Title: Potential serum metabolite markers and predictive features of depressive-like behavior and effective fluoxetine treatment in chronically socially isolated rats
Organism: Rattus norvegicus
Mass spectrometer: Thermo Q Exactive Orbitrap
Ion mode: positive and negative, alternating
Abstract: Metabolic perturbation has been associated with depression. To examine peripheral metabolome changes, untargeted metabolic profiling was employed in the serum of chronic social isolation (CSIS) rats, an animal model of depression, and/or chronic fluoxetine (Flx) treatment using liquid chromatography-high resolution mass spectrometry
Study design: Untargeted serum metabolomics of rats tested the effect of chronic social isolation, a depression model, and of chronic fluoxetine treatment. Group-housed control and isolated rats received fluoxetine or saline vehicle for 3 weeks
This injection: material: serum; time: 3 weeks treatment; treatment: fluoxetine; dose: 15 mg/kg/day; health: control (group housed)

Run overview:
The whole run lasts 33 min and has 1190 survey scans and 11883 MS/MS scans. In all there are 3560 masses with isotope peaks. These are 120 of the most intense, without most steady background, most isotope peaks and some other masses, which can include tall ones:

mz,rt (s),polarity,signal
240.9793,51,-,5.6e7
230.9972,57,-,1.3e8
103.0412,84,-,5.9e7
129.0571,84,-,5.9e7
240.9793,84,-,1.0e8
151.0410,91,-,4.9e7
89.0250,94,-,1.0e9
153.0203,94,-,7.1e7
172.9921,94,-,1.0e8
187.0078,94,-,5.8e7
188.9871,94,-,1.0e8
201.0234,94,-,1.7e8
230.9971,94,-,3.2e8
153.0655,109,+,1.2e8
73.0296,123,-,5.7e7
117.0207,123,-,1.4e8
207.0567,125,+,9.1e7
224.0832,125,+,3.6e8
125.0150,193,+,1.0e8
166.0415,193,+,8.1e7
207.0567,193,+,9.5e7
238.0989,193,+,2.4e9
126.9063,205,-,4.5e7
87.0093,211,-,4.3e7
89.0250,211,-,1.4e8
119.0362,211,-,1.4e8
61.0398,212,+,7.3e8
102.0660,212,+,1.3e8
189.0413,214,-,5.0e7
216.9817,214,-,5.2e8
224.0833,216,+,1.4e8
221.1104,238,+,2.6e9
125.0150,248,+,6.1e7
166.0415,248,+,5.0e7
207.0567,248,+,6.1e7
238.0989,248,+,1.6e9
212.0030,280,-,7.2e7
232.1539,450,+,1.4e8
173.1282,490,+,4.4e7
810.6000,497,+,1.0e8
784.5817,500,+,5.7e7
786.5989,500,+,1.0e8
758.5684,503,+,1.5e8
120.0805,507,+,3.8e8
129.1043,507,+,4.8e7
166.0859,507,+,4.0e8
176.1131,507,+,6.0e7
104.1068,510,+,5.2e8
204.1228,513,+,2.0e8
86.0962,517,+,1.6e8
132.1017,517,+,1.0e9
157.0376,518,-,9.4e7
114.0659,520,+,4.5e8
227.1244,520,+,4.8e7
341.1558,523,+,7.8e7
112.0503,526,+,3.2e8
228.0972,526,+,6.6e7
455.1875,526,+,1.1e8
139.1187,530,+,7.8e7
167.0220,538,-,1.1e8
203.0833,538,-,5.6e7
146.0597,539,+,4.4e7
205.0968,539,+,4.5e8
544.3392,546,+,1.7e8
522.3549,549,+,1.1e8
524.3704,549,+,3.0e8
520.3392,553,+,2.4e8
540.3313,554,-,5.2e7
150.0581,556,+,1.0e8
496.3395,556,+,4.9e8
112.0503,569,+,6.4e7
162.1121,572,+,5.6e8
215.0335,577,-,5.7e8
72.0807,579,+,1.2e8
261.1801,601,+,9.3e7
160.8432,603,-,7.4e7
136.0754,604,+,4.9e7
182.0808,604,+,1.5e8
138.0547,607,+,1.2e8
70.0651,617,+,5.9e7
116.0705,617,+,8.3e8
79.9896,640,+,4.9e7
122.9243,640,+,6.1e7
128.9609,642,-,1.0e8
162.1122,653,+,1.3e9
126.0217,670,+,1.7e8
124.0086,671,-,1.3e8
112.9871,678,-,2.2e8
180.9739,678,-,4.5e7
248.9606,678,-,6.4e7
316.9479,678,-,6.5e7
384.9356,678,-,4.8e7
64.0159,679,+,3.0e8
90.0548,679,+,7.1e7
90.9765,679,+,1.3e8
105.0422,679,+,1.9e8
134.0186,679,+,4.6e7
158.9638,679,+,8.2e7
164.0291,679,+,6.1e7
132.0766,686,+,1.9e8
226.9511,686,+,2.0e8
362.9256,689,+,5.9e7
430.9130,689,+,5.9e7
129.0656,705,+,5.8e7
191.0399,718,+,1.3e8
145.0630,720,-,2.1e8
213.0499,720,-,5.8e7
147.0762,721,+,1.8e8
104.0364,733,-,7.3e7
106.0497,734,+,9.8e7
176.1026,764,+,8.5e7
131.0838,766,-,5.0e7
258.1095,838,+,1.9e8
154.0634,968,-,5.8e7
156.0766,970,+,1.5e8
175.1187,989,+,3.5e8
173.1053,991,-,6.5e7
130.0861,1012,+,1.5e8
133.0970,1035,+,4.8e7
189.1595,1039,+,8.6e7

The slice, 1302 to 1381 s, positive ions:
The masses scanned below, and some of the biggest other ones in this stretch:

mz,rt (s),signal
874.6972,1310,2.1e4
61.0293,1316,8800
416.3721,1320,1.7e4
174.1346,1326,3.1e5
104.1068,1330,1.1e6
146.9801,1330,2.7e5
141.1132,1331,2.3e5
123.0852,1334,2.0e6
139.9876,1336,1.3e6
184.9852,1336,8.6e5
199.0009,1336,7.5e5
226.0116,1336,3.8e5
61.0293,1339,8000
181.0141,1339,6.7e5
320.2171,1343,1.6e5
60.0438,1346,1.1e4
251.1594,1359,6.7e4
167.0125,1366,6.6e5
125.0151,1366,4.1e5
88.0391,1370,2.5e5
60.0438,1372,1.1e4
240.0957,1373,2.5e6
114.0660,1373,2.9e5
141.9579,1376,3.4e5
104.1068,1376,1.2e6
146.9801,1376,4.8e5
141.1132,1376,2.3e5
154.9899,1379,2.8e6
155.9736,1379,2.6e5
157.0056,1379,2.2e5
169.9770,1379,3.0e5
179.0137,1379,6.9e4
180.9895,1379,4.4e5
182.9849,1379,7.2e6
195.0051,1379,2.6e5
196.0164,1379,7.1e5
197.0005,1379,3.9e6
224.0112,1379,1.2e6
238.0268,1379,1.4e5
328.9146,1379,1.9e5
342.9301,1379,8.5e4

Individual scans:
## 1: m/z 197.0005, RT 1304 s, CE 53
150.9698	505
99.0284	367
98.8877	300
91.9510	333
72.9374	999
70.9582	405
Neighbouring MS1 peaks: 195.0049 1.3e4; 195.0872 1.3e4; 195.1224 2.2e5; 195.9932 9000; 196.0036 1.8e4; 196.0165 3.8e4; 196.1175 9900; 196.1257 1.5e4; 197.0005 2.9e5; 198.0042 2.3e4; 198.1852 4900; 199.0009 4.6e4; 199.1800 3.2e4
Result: Likely inorganic or metal-containing ion. Estimated probability 0.80.

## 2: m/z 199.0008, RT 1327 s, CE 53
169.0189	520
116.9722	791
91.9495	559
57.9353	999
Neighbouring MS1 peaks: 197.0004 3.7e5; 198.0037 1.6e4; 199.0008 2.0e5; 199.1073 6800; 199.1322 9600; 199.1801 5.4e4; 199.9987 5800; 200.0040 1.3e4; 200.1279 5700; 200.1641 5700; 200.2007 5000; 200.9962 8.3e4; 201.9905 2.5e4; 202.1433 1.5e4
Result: Likely inorganic or metal-containing ion. Estimated probability 0.65.

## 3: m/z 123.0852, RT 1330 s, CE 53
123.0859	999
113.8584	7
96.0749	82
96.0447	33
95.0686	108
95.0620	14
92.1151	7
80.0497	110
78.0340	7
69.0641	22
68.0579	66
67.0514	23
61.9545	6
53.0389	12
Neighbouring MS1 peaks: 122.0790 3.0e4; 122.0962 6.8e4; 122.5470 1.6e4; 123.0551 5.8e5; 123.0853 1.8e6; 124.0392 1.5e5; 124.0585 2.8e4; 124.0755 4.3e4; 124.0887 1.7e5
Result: Precursor loses HCN to 96.0749.

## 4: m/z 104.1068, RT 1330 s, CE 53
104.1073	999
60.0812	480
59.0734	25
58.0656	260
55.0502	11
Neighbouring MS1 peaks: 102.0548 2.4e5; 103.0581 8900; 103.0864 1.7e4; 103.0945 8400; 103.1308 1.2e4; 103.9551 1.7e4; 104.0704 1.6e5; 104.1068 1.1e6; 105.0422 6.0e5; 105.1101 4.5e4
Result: Fragment formulas: 60.0812 C3H10N+, 58.0656 C3H8N+. Tentatively Choline, C[N+](C)(C)CCO (C5H14NO, [M]+). Estimated probability 0.67.
Structure candidates for C5H14NO [M]+, most likely first:
Choline, C[N+](C)(C)CCO 67%
something else 33%

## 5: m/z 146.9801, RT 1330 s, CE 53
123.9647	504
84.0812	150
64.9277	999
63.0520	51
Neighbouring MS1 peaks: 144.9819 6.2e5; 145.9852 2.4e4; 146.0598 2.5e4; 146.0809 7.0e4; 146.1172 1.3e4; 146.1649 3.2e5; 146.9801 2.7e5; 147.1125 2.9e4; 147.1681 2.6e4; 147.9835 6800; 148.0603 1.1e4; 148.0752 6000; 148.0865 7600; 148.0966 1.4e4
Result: Likely inorganic or metal-containing ion. Estimated probability 0.80.

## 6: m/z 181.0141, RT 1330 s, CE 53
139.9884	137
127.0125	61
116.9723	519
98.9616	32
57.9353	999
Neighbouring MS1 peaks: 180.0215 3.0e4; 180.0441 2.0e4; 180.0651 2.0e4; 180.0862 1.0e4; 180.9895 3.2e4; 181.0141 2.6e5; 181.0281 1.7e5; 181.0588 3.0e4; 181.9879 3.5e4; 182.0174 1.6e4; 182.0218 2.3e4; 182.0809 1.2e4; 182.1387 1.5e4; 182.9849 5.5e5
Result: Likely inorganic or metal-containing ion. Estimated probability 0.80.

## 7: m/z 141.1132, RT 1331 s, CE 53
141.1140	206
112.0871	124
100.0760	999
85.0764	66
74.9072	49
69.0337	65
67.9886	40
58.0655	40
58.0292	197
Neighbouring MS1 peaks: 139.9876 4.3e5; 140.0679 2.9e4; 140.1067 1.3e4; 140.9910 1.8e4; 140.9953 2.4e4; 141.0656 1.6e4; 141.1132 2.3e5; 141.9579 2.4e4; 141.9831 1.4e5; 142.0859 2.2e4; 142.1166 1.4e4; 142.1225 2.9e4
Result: Assigned ions: 112.0871 C5H10N3+, 85.0764 C4H9N2+. Ion formula C6H13N4+; adduct and structure open. Some main peaks are unassigned, so the spectrum may be mixed.

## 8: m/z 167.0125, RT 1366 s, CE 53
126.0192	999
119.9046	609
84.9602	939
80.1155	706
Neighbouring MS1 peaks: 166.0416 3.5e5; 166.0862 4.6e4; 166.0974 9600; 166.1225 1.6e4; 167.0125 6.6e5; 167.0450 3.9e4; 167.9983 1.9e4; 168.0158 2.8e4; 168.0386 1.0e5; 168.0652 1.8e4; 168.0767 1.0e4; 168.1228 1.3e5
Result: Likely inorganic or metal-containing ion. This scan alone may not settle the call. Estimated probability 0.78.

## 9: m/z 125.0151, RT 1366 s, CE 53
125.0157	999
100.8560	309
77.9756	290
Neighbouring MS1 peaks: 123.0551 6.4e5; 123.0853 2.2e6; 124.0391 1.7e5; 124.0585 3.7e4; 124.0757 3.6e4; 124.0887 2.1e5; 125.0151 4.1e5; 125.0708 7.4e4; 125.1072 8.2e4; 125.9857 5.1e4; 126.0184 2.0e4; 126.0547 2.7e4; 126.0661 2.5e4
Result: Ion formula C7H6Cl+; adduct and structure open. This scan alone may not settle the call.

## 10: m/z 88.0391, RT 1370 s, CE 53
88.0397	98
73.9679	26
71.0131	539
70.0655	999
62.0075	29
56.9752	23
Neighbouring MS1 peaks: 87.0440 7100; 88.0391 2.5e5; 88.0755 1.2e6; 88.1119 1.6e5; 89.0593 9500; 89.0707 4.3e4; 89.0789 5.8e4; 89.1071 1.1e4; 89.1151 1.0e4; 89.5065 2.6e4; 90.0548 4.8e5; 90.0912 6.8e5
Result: Ion formula C3H6NO2+; adduct and structure open. The spectrum may be mixed.

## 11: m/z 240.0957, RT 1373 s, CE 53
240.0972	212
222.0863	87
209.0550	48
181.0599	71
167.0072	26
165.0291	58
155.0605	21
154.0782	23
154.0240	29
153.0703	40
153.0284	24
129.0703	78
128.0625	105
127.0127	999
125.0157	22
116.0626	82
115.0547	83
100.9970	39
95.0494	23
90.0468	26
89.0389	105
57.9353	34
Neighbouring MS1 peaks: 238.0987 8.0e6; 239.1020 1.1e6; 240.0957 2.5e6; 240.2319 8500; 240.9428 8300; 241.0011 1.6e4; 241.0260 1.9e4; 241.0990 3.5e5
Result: Ion formula C13H17ClNO+; adduct and structure open. What was isolated is the M+2 isotope of that ion.

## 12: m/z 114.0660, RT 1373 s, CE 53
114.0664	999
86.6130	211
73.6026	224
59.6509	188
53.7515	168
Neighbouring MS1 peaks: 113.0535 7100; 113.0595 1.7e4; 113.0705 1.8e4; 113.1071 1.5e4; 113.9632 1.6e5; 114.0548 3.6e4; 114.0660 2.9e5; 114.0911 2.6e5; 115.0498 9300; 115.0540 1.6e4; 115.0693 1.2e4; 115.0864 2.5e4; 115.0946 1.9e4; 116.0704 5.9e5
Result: Best ion formula, uncertain: C4H8N3O+. This scan alone may not settle the call. The spectrum may be mixed.

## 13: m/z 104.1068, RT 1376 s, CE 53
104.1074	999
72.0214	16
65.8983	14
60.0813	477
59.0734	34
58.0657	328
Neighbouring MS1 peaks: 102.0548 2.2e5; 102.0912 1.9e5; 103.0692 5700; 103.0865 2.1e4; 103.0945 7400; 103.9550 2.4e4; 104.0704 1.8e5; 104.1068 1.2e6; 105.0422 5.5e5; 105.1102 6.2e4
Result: Fragments: 60.0813 C3H10N+, 58.0657 C3H8N+. Tentatively Choline, C[N+](C)(C)CCO (C5H14NO, [M]+). Estimated probability 0.58. Likely class: Organonitrogen compounds.
Structure candidates for C5H14NO [M]+, most likely first:
Choline, C[N+](C)(C)CCO 58%
something else 42%

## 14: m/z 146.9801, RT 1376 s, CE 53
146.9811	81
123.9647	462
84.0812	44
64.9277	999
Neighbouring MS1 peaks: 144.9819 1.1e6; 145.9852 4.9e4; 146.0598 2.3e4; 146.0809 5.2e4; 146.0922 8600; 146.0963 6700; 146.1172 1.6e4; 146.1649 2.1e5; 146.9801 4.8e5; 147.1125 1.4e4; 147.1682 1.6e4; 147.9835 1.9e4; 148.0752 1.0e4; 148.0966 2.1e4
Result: Likely inorganic or metal-containing ion. Estimated probability 0.80.

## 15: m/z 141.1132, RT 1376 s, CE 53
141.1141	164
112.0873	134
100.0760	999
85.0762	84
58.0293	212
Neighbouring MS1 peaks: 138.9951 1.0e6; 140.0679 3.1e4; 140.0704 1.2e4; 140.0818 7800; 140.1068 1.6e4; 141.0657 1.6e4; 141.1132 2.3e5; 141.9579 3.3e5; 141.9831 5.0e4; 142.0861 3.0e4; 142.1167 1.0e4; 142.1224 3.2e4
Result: Peaks explained: 112.0873 C5H10N3+, 85.0762 C4H9N2+. Best ion formula, uncertain: C6H13N4+. Some main peaks are unassigned, so the spectrum may be mixed.

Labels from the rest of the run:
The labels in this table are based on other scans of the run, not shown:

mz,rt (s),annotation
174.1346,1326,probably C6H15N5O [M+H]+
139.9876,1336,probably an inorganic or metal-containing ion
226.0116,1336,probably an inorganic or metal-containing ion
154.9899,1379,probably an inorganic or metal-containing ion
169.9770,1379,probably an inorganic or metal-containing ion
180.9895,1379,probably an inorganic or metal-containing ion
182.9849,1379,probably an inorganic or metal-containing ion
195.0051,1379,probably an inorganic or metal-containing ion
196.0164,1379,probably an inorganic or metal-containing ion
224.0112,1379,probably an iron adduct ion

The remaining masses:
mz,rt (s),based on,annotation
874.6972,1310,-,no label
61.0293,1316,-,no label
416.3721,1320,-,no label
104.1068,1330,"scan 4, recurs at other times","tentatively Choline, C5H14NO [M]+ (perhaps background, or a peak's tail)"
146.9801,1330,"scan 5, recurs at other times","probably an inorganic or metal-containing ion (perhaps background, or a peak's tail)"
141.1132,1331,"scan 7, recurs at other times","probably C6H13N4+ (the spectrum may be mixed) (perhaps background, or a peak's tail)"
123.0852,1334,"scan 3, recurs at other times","no label (perhaps background, or a peak's tail)"
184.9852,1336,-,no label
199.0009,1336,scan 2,probably an inorganic or metal-containing ion
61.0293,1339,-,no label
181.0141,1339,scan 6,probably an inorganic or metal-containing ion
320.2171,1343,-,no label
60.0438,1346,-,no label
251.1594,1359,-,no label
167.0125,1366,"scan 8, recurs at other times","probably an inorganic or metal-containing ion (perhaps background, or a peak's tail)"
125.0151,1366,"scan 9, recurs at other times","probably C7H6Cl+ (perhaps background, or a peak's tail)"
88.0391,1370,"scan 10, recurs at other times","probably C3H6NO2+ (the spectrum may be mixed) (perhaps background, or a peak's tail)"
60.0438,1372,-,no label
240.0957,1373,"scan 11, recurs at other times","perhaps an isotope peak of C13H17ClNO+ (perhaps background, or a peak's tail)"
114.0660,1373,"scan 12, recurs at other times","tentatively C4H8N3O+ (the spectrum may be mixed) (perhaps background, or a peak's tail)"
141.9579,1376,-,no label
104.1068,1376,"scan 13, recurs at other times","tentatively Choline, C5H14NO [M]+ (perhaps background, or a peak's tail)"
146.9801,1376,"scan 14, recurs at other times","probably an inorganic or metal-containing ion (perhaps background, or a peak's tail)"
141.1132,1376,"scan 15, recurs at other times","tentatively C6H13N4+ (the spectrum may be mixed) (perhaps background, or a peak's tail)"
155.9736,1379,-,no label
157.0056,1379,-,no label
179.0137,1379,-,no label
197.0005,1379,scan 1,probably an inorganic or metal-containing ion
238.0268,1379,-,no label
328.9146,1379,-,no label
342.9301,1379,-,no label